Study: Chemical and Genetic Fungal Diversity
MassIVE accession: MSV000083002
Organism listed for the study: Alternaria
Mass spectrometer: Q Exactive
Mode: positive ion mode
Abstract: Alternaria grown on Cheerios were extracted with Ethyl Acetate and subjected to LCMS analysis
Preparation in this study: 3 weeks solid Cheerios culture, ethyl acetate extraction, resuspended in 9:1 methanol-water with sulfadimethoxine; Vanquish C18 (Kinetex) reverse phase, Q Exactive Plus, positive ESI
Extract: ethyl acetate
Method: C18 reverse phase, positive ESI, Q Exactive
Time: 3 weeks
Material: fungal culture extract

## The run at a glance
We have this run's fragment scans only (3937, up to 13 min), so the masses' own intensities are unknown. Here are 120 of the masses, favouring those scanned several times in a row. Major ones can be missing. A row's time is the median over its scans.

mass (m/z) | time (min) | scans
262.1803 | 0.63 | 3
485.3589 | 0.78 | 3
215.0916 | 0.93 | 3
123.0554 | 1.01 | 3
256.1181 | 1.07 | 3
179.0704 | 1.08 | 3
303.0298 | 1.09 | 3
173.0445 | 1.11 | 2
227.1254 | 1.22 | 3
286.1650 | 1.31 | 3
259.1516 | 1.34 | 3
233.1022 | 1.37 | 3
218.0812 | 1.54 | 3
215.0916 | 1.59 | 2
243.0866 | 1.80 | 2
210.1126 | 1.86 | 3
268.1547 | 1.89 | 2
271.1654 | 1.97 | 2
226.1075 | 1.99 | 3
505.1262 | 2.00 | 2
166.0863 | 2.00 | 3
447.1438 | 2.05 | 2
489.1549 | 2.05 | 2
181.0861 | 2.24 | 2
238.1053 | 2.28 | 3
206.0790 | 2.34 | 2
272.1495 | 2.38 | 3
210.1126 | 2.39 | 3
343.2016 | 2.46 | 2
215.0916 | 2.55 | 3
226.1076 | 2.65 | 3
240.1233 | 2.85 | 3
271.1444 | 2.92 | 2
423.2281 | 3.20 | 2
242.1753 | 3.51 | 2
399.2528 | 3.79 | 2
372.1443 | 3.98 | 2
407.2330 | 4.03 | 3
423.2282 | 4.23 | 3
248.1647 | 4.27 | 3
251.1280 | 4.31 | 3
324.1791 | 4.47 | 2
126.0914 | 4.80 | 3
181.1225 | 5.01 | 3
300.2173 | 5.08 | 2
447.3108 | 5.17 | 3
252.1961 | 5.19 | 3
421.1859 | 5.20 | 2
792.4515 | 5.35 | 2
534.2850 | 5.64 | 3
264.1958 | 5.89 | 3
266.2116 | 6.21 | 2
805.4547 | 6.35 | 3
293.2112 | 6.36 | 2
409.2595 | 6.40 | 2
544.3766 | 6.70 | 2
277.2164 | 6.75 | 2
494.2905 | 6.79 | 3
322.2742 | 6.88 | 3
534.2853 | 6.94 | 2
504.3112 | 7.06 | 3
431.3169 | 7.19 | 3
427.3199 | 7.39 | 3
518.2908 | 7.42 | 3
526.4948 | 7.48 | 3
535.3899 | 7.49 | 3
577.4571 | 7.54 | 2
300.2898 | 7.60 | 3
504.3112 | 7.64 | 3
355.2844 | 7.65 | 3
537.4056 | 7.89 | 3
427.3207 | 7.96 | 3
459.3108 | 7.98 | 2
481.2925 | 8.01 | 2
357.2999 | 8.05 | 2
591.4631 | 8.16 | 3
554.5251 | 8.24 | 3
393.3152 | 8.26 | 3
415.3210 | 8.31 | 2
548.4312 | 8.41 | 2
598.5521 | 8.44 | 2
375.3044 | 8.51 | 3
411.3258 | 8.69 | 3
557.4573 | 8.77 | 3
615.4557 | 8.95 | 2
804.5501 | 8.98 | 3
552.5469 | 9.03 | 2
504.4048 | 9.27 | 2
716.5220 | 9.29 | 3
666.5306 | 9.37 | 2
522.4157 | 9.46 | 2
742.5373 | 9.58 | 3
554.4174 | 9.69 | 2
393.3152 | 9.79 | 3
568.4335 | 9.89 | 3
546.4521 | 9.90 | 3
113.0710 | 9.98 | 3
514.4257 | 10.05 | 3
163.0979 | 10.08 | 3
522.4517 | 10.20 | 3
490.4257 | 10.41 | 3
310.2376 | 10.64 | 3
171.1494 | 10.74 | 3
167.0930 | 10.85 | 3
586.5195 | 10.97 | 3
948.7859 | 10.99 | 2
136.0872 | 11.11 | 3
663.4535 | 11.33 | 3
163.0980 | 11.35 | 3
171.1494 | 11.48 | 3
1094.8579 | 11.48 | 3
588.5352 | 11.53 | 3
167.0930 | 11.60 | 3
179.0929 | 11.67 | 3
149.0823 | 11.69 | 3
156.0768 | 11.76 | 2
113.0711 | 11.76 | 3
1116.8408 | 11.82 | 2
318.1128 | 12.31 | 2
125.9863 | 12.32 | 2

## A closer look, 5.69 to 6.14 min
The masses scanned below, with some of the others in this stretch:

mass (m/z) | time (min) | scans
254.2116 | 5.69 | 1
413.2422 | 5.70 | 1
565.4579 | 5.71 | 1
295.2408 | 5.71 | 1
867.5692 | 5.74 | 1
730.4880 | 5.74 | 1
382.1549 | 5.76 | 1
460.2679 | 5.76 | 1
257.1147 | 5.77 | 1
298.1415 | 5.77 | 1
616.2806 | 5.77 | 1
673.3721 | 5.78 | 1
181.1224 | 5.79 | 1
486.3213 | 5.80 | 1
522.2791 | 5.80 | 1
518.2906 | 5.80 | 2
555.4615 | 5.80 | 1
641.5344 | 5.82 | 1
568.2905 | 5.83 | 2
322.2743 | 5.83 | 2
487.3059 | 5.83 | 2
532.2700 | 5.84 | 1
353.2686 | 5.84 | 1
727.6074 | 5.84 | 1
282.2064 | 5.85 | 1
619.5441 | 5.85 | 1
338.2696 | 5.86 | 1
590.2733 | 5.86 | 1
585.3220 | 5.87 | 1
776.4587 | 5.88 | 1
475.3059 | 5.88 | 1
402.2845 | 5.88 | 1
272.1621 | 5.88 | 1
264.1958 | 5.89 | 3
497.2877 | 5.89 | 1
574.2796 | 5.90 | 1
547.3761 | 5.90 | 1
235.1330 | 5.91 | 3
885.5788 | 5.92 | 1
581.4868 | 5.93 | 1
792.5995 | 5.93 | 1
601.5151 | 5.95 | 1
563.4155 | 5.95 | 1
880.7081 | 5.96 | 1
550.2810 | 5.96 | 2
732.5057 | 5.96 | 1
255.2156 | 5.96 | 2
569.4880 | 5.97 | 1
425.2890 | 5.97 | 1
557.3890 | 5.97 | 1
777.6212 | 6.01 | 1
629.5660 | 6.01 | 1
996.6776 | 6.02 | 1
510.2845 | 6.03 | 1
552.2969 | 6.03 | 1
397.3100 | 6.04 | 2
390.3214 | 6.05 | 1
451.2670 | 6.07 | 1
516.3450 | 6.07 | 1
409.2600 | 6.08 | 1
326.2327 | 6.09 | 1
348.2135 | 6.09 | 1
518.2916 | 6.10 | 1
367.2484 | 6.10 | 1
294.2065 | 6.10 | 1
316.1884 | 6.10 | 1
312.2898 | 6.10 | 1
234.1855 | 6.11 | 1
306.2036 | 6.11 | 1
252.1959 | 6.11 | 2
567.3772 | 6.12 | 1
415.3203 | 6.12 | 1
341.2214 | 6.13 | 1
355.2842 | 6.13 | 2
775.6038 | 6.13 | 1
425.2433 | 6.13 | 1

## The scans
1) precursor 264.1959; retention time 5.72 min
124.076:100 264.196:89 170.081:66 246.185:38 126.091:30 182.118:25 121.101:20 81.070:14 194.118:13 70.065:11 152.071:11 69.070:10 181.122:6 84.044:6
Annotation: Ion formula C16H26NO2+; adduct and structure open.
Peak assignments:
- m/z 69.070 C5H9+
- m/z 70.065 C4H8N+
- m/z 81.070 C6H9+
- m/z 84.044 C4H6NO+
- m/z 121.101 C9H13+
- m/z 124.076 C7H10NO+
- m/z 126.091 C7H12NO+
- m/z 152.071 C8H10NO2+
- m/z 181.122 C11H17O2+
- m/z 182.118 C10H16NO2+
- m/z 194.118 C11H16NO2+
- m/z 246.185 C16H24NO+
- m/z 264.196 precursor

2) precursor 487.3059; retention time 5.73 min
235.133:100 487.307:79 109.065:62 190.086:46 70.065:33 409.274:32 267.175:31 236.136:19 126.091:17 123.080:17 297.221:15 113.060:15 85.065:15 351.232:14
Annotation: Small ions: 126.091 C7H12NO+, 123.080 C8H11O+, 113.060 C6H9O2+, 109.065 C7H9O+, 85.065 C5H9O+, 70.065 C4H8N+.

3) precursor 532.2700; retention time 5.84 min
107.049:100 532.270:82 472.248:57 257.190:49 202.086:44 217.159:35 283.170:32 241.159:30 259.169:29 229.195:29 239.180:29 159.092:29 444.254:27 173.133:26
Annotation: Ion formula C32H38NO6+; adduct and structure open.
Peak assignments:
- m/z 107.049 C7H7O+
- m/z 173.133 C13H17+
- m/z 202.086 C12H12NO2+
- m/z 217.159 C15H21O+
- m/z 229.195 C17H25+
- m/z 239.180 C18H23+
- m/z 241.159 C17H21O+
- m/z 257.190 C18H25O+
- m/z 259.169 C17H23O2+
- m/z 283.170 C19H23O2+
- m/z 444.254 C29H34NO3+
- m/z 472.248 C30H34NO4+
- m/z 532.270 precursor

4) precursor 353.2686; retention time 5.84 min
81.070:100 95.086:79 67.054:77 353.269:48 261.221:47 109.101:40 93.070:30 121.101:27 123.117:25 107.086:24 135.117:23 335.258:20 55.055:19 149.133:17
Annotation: Lipid MG 18:3 (C21H36O4, [M+H]+); chains and positions are not fixed.
Peak assignments:
- m/z 55.055 C4H7+
- m/z 67.054 C5H7+
- m/z 81.070 C6H9+
- m/z 93.070 C7H9+
- m/z 95.086 C7H11+
- m/z 107.086 C8H11+
- m/z 109.101 C8H13+
- m/z 121.101 C9H13+
- m/z 123.117 C9H15+
- m/z 135.117 C10H15+
- m/z 149.133 C11H17+
- m/z 261.221 C18H29O+
- m/z 335.258 C21H35O3+
- m/z 353.269 precursor

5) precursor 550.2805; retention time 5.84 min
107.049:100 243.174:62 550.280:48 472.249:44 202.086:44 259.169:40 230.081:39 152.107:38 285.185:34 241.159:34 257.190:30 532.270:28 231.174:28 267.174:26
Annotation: Ion formula C32H40NO7+; adduct and structure open. Another ion of the same compound would help confirm this.
Peak assignments:
- m/z 107.049 C7H7O+
- m/z 152.107 C9H14NO+
- m/z 202.086 C12H12NO2+
- m/z 230.081 C13H12NO3+
- m/z 231.174 C16H23O+
- m/z 241.159 C17H21O+
- m/z 243.174 C17H23O+
- m/z 257.190 C18H25O+
- m/z 259.169 C17H23O2+
- m/z 267.174 C19H23O+
- m/z 285.185 C19H25O2+
- m/z 472.249 C30H34NO4+
- m/z 532.270 C32H38NO6+
- m/z 550.280 precursor

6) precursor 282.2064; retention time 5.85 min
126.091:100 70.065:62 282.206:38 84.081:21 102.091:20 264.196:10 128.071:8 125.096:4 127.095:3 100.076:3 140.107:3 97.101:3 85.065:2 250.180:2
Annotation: Tentatively CC=CCCCCC(=O)C(C)C(=O)N1CCCC1CO (C16H27NO3, [M+H]+). Class: Pyrrolidines.
Possible structures for C16H27NO3 [M+H]+ (probability):
- CC=CCCCCC(=O)C(C)C(=O)N1CCCC1CO (0.65)
- 1-(2-methoxypyrrolidin-1-yl)-2-methyldec-8-ene-1,3-dione, CC=CCCCCC(=O)C(C)C(=O)N1CCCC1OC (0.09)
- not listed (0.26)
Peak assignments:
- m/z 70.065 C4H8N+
- m/z 84.081 C5H10N+
- m/z 102.091 C5H12NO+
- m/z 125.096 C8H13O+
- m/z 126.091 C7H12NO+
- m/z 128.071 C6H10NO2+
- m/z 264.196 C16H26NO2+
- m/z 282.206 precursor

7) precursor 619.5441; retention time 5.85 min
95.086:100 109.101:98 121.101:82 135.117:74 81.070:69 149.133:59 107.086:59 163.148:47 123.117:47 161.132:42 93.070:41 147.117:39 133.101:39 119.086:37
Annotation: Level 4: C43H71O2+.
Peak assignments:
- m/z 81.070 C6H9+
- m/z 93.070 C7H9+
- m/z 95.086 C7H11+
- m/z 107.086 C8H11+
- m/z 109.101 C8H13+
- m/z 119.086 C9H11+
- m/z 121.101 C9H13+
- m/z 123.117 C9H15+
- m/z 133.101 C10H13+
- m/z 135.117 C10H15+
- m/z 147.117 C11H15+
- m/z 149.133 C11H17+
- m/z 161.132 C12H17+
- m/z 163.148 C12H19+

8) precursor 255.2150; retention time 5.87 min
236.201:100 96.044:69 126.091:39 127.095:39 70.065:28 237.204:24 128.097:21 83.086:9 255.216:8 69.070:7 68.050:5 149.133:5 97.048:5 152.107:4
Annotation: Ion formula probably C15H28NO2+. What was isolated is the M+1 isotope of that ion.

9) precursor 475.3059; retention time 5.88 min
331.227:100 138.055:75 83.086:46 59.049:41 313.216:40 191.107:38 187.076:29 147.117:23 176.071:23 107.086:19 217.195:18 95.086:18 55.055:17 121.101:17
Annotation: Ion formula C28H43O6+; adduct and structure open.
Peak assignments:
- m/z 55.055 C4H7+
- m/z 59.049 C3H7O+
- m/z 83.086 C6H11+
- m/z 95.086 C7H11+
- m/z 107.086 C8H11+
- m/z 121.101 C9H13+
- m/z 147.117 C11H15+
- m/z 187.076 C12H11O2+
- m/z 191.107 C12H15O2+
- m/z 217.195 C16H25+
- m/z 313.216 C21H29O2+
- m/z 331.227 C21H31O3+

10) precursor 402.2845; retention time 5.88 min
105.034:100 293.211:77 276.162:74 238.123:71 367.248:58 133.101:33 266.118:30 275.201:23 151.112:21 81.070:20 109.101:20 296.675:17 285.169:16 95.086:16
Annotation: Ion C21H40NO6+, likely [M+NH4]+ of C21H36O6; structure open.
Peak assignments:
- m/z 81.070 C6H9+
- m/z 95.086 C7H11+
- m/z 105.034 C7H5O+
- m/z 109.101 C8H13+
- m/z 133.101 C10H13+
- m/z 151.112 C10H15O+
- m/z 275.201 C18H27O2+
- m/z 285.169 C15H25O5+
- m/z 293.211 C18H29O3+
- m/z 367.248 C21H35O5+

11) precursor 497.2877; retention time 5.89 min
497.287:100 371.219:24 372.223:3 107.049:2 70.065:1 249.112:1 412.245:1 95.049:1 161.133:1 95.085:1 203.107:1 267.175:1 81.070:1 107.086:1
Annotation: Ion C28H42NaO6+, likely [M+Na]+ of C28H42O6; structure open.
Peak assignments:
- m/z 95.049 C6H7O+
- m/z 107.049 C7H7O+
- m/z 249.112 C14H17O4+
- m/z 371.219 C21H32NaO4+
- m/z 497.287 precursor

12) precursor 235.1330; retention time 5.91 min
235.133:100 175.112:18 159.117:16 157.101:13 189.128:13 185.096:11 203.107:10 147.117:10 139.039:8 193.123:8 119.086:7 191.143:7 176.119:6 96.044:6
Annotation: The ion is best explained as C14H19O3+.
Peak assignments:
- m/z 119.086 C9H11+
- m/z 139.039 C7H7O3+
- m/z 147.117 C11H15+
- m/z 157.101 C12H13+
- m/z 159.117 C12H15+
- m/z 175.112 C12H15O+
- m/z 176.119 C12H16O+•
- m/z 185.096 C13H13O+
- m/z 189.128 C13H17O+
- m/z 191.143 C13H19O+
- m/z 193.123 C12H17O2+
- m/z 203.107 C13H15O2+
- m/z 235.133 precursor

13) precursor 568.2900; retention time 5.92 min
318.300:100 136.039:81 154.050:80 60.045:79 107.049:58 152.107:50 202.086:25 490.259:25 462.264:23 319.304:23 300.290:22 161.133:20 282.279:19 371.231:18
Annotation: Small ions: 161.133 C12H17+, 154.050 C7H8NO3+, 152.107 C9H14NO+, 107.049 C7H7O+, 60.045 C2H6NO+.

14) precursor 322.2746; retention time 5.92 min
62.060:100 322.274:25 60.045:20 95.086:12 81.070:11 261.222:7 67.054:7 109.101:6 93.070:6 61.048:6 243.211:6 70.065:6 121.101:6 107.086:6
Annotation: Tentatively the lipid NAE 18:3 (C20H35NO2, [M+H]+).
Peak assignments:
- m/z 60.045 C2H6NO+
- m/z 62.060 C2H8NO+
- m/z 67.054 C5H7+
- m/z 70.065 C4H8N+
- m/z 81.070 C6H9+
- m/z 93.070 C7H9+
- m/z 95.086 C7H11+
- m/z 107.086 C8H11+
- m/z 109.101 C8H13+
- m/z 121.101 C9H13+
- m/z 243.211 C18H27+
- m/z 261.222 C18H29O+
- m/z 322.274 precursor

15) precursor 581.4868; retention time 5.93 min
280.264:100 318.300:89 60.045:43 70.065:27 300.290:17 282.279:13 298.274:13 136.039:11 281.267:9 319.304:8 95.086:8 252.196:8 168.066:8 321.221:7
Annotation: Small ions: 168.066 C8H10NO3+, 95.086 C7H11+, 70.065 C4H8N+, 60.045 C2H6NO+.

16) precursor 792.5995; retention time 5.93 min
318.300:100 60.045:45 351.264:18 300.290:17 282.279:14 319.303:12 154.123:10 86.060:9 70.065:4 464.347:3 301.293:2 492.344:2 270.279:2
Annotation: Small ions: 154.123 C9H16NO+, 86.060 C4H8NO+, 60.045 C2H6NO+.

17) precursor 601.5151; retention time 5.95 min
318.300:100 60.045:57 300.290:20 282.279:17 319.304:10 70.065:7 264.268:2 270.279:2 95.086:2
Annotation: Formula candidates: C34H69N2O6+, score 0.70. Assuming C34H69N2O6+: fragments: 318.300 C18H40NO3+, 300.290 C18H38NO2+, 282.279 C18H36NO+, 70.065 C4H8N+, 60.045 C2H6NO+.

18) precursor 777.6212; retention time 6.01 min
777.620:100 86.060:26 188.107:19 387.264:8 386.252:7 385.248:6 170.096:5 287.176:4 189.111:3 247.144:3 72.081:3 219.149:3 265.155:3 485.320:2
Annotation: Small ions: 170.096 C12H12N+, 86.060 C4H8NO+, 72.081 C4H10N+.

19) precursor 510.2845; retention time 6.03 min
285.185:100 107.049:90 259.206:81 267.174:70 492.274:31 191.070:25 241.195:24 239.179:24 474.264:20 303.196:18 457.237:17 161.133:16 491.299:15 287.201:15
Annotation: Ion C30H40NO6+, likely [M+H]+ of C30H39NO6; structure open.
Peak assignments:
- m/z 107.049 C7H7O+
- m/z 161.133 C12H17+
- m/z 191.070 C11H11O3+
- m/z 239.179 C18H23+
- m/z 241.195 C18H25+
- m/z 259.206 C18H27O+
- m/z 267.174 C19H23O+
- m/z 285.185 C19H25O2+
- m/z 287.201 C19H27O2+
- m/z 303.196 C19H27O3+
- m/z 457.237 C30H33O4+
- m/z 474.264 C30H36NO4+
- m/z 492.274 C30H38NO5+

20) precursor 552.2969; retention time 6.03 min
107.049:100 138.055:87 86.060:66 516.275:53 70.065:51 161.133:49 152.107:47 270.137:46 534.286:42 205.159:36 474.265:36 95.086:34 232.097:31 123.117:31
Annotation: Ion C32H42NO7+, likely [M+H]+ of C32H41NO7; structure open.
Peak assignments:
- m/z 70.065 C4H8N+
- m/z 86.060 C4H8NO+
- m/z 95.086 C7H11+
- m/z 107.049 C7H7O+
- m/z 123.117 C9H15+
- m/z 138.055 C7H8NO2+
- m/z 152.107 C9H14NO+
- m/z 161.133 C12H17+
- m/z 205.159 C14H21O+
- m/z 232.097 C13H14NO3+
- m/z 474.265 C30H36NO4+
- m/z 516.275 C32H38NO5+
- m/z 534.286 C32H40NO6+

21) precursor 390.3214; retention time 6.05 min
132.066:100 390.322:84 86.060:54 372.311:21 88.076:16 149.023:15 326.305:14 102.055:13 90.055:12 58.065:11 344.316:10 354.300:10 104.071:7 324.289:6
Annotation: Ion C21H44NO5+, likely [M+H]+ of C21H43NO5; structure open.
Possible structures for C21H43NO5 [M+H]+ (probability):
- CCCCCCCCCCCCCCC(O)C(O)C(CO)NC(C)C(=O)O (in silico) (0.18)
- not listed (0.82)
Peak assignments:
- m/z 58.065 C3H8N+
- m/z 86.060 C4H8NO+
- m/z 88.076 C4H10NO+
- m/z 90.055 C3H8NO2+
- m/z 102.055 C4H8NO2+
- m/z 104.071 C4H10NO2+
- m/z 132.066 C5H10NO3+
- m/z 324.289 C20H38NO2+
- m/z 326.305 C20H40NO2+
- m/z 344.316 C20H42NO3+
- m/z 354.300 C21H40NO3+
- m/z 372.311 C21H42NO4+
- m/z 390.322 precursor

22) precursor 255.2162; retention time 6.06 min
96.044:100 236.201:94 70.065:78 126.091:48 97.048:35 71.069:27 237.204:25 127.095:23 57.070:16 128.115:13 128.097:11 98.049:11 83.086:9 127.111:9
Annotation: Small ions: 126.091 C7H12NO+, 96.044 C5H6NO+, 70.065 C4H8N+, 57.070 C4H9+.

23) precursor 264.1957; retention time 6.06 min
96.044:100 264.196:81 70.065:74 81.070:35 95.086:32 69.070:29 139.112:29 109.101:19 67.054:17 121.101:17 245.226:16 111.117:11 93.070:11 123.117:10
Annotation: Ion formula C16H26NO2+; adduct and structure open. Class: Organooxygen compounds.
Peak assignments:
- m/z 67.054 C5H7+
- m/z 69.070 C5H9+
- m/z 70.065 C4H8N+
- m/z 81.070 C6H9+
- m/z 93.070 C7H9+
- m/z 95.086 C7H11+
- m/z 96.044 C5H6NO+
- m/z 109.101 C8H13+
- m/z 111.117 C8H15+
- m/z 121.101 C9H13+
- m/z 123.117 C9H15+
- m/z 139.112 C9H15O+
- m/z 264.196 precursor

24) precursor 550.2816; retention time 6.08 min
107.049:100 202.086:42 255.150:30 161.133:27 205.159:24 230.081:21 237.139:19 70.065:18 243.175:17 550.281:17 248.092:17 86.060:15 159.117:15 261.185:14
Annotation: Small ions: 161.133 C12H17+, 159.117 C12H15+, 107.049 C7H7O+, 86.060 C4H8NO+, 70.065 C4H8N+.

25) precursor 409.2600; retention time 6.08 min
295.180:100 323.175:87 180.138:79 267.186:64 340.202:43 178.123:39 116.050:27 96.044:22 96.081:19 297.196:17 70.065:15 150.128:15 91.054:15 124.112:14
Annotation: Formula candidates: C24H33N4O2+, score 0.66. If right, neutral C24H32N4O2, [M+H]+. Assuming C24H33N4O2+: assigned product ions: 340.202 C20H26N3O2+, 323.175 C20H23N2O2+, 297.196 C19H25N2O+, 295.180 C19H23N2O+, 267.186 C18H23N2+, 180.138 C11H18NO+, 178.123 C11H16NO+, 150.128 C10H16N+, 124.112 C8H14N+, 116.050 C8H6N+, 96.081 C6H10N+, 96.044 C5H6NO+, 91.054 C7H7+, 70.065 C4H8N+.

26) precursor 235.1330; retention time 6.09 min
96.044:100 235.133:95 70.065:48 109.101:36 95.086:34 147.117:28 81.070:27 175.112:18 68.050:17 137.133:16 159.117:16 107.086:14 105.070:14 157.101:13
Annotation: Losses from the precursor: C2H4O2 to 175.112. Small ions: 159.117 C12H15+, 157.101 C12H13+, 147.117 C11H15+, 137.133 C10H17+, 109.101 C8H13+, 107.086 C8H11+, 105.070 C8H9+, 95.086 C7H11+, 81.070 C6H9+, 70.065 C4H8N+, 68.050 C4H6N+.

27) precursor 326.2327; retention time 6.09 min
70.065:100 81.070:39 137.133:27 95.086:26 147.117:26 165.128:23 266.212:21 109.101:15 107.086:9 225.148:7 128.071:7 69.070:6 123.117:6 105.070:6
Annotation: Ion formula C18H32NO4+; adduct and structure open.
Peak assignments:
- m/z 69.070 C5H9+
- m/z 70.065 C4H8N+
- m/z 81.070 C6H9+
- m/z 95.086 C7H11+
- m/z 105.070 C8H9+
- m/z 107.086 C8H11+
- m/z 109.101 C8H13+
- m/z 123.117 C9H15+
- m/z 128.071 C6H10NO2+
- m/z 137.133 C10H17+
- m/z 147.117 C11H15+
- m/z 165.128 C11H17O+
- m/z 225.148 C13H21O3+
- m/z 266.212 C16H28NO2+

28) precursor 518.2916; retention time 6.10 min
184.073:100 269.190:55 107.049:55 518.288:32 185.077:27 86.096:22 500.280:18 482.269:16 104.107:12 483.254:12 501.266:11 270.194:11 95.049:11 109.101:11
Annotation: Losses from the precursor: NH3 to 501.266, H2O to 500.280, H2O + NH3 to 483.254. Small ions: 109.101 C8H13+, 107.049 C7H7O+, 104.107 C5H14NO+, 95.049 C6H7O+, 86.096 C5H12N+.

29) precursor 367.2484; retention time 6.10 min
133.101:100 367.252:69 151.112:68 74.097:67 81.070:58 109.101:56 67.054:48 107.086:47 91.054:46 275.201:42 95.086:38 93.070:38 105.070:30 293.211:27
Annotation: Small ions: 151.112 C10H15O+, 133.101 C10H13+, 109.101 C8H13+, 107.086 C8H11+, 105.070 C8H9+, 95.086 C7H11+, 93.070 C7H9+, 91.054 C7H7+, 81.070 C6H9+, 74.097 C4H12N+, 67.054 C5H7+.

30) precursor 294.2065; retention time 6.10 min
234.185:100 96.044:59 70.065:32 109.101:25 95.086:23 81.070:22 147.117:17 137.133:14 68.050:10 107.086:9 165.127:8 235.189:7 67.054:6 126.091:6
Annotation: Ion C17H28NO3+, likely [M+H]+ of C17H27NO3; structure open.
Peak assignments:
- m/z 67.054 C5H7+
- m/z 68.050 C4H6N+
- m/z 70.065 C4H8N+
- m/z 81.070 C6H9+
- m/z 95.086 C7H11+
- m/z 96.044 C5H6NO+
- m/z 107.086 C8H11+
- m/z 109.101 C8H13+
- m/z 126.091 C7H12NO+
- m/z 137.133 C10H17+
- m/z 147.117 C11H15+
- m/z 165.127 C11H17O+
- m/z 234.185 C15H24NO+

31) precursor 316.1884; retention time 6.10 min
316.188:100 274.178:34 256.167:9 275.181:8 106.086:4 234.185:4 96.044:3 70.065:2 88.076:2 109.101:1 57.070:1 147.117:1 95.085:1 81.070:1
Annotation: Appears at about the same time as scan 30, and together they fit one molecule, C17H27NO3, as [M+H]+ there and [M+Na]+ here. That would make the ion C17H27NNaO3+.
Peak assignments:
- m/z 70.065 C4H8N+
- m/z 88.076 C4H10NO+
- m/z 96.044 C5H6NO+
- m/z 106.086 C4H12NO2+
- m/z 234.185 C15H24NO+
- m/z 256.167 C15H23NNaO+
- m/z 274.178 C15H25NNaO2+
- m/z 316.188 precursor

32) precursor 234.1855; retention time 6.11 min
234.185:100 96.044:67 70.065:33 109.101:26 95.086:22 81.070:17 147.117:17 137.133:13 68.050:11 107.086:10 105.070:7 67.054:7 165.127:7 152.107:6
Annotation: Ion formula C15H24NO+; adduct and structure open.
Peak assignments:
- m/z 67.054 C5H7+
- m/z 68.050 C4H6N+
- m/z 70.065 C4H8N+
- m/z 81.070 C6H9+
- m/z 95.086 C7H11+
- m/z 96.044 C5H6NO+
- m/z 105.070 C8H9+
- m/z 107.086 C8H11+
- m/z 109.101 C8H13+
- m/z 137.133 C10H17+
- m/z 147.117 C11H15+
- m/z 152.107 C9H14NO+
- m/z 165.127 C11H17O+
- m/z 234.185 precursor

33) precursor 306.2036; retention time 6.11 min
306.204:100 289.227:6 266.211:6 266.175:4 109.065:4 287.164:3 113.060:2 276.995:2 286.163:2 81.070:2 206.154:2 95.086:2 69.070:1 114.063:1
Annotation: Ion formula C16H29NNaO3+; adduct and structure open. Another ion of the same compound would help confirm this.
Peak assignments:
- m/z 69.070 C5H9+
- m/z 81.070 C6H9+
- m/z 95.086 C7H11+
- m/z 109.065 C7H9O+
- m/z 113.060 C6H9O2+
- m/z 206.154 C13H20NO+
- m/z 266.211 C16H28NO2+
- m/z 306.204 precursor

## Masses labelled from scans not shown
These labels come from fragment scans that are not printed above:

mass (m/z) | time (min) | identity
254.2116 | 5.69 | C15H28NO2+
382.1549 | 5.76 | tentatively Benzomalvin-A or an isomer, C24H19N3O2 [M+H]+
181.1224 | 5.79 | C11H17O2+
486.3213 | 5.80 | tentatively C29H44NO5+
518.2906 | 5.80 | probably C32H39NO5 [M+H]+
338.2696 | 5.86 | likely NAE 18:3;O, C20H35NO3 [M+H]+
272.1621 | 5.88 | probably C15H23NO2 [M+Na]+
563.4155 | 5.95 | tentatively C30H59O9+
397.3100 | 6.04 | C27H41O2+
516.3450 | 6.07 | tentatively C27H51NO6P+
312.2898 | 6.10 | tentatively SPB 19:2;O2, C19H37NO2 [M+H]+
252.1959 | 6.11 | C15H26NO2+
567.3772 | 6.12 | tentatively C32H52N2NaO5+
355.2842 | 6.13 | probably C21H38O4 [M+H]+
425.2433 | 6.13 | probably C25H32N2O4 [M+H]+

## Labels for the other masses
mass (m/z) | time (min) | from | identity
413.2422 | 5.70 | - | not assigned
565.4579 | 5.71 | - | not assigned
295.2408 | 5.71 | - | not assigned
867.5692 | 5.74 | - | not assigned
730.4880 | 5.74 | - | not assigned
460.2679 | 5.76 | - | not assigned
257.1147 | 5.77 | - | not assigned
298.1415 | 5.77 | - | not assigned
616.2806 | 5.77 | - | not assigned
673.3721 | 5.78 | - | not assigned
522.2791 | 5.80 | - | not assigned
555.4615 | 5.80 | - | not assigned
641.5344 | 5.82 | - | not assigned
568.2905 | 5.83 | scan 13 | not assigned
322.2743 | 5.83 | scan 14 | tentatively NAE 18:3, C20H35NO2 [M+H]+
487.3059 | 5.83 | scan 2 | not assigned
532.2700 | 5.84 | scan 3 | C32H38NO6+
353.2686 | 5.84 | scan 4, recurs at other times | MG 18:3, C21H36O4 [M+H]+ (perhaps background, or a peak's tail)
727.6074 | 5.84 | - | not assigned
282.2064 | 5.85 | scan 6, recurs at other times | tentatively CC=CCCCCC(=O)C(C)C(=O)N1CCCC1CO, C16H27NO3 [M+H]+ (perhaps background, or a peak's tail)
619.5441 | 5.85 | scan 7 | C43H71O2+
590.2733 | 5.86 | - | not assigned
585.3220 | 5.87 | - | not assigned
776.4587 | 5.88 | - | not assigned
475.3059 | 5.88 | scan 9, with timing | probably [M+H]+ of the molecule that gives 497.2877 (C28H42O6)
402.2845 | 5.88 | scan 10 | probably C21H36O6 [M+NH4]+
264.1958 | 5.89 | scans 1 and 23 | C16H26NO2+
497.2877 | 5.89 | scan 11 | probably C28H42O6 [M+Na]+
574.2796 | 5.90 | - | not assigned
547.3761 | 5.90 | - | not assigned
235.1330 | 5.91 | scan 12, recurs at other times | C14H19O3+ (perhaps background, or a peak's tail)
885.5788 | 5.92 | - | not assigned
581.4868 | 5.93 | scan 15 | not assigned
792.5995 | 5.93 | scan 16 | not assigned
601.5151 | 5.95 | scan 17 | not assigned
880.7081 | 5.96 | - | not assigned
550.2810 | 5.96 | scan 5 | probably C32H40NO7+
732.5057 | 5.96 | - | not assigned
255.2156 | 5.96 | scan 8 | perhaps an isotope peak of C15H28NO2+
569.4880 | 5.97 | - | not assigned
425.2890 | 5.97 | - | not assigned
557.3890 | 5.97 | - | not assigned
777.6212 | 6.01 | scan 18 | not assigned
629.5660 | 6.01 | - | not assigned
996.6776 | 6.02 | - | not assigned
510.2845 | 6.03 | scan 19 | probably C30H39NO6 [M+H]+
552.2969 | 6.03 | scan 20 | probably C32H41NO7 [M+H]+
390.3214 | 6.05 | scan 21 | probably C21H43NO5 [M+H]+
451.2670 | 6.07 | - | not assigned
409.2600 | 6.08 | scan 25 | not assigned
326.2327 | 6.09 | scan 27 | C18H32NO4+
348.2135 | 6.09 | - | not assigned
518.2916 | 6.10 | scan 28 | not assigned
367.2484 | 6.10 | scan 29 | not assigned
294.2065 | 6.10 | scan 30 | probably C17H27NO3 [M+H]+
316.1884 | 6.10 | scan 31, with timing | probably [M+Na]+ of the molecule that gives 294.2065 (C17H27NO3)
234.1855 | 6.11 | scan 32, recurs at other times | C15H24NO+ (perhaps background, or a peak's tail)
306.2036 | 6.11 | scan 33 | probably C16H29NNaO3+
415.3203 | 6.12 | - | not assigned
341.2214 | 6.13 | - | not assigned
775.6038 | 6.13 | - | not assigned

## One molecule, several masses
- At 5.89 min, 2 masses probably come from one molecule, C28H42O6: 497.2877 [M+Na]+ and 475.3059 [M+H]+.
- At 6.10 min, 2 masses probably come from one molecule, C17H27NO3: 294.2065 [M+H]+ and 316.1884 [M+Na]+.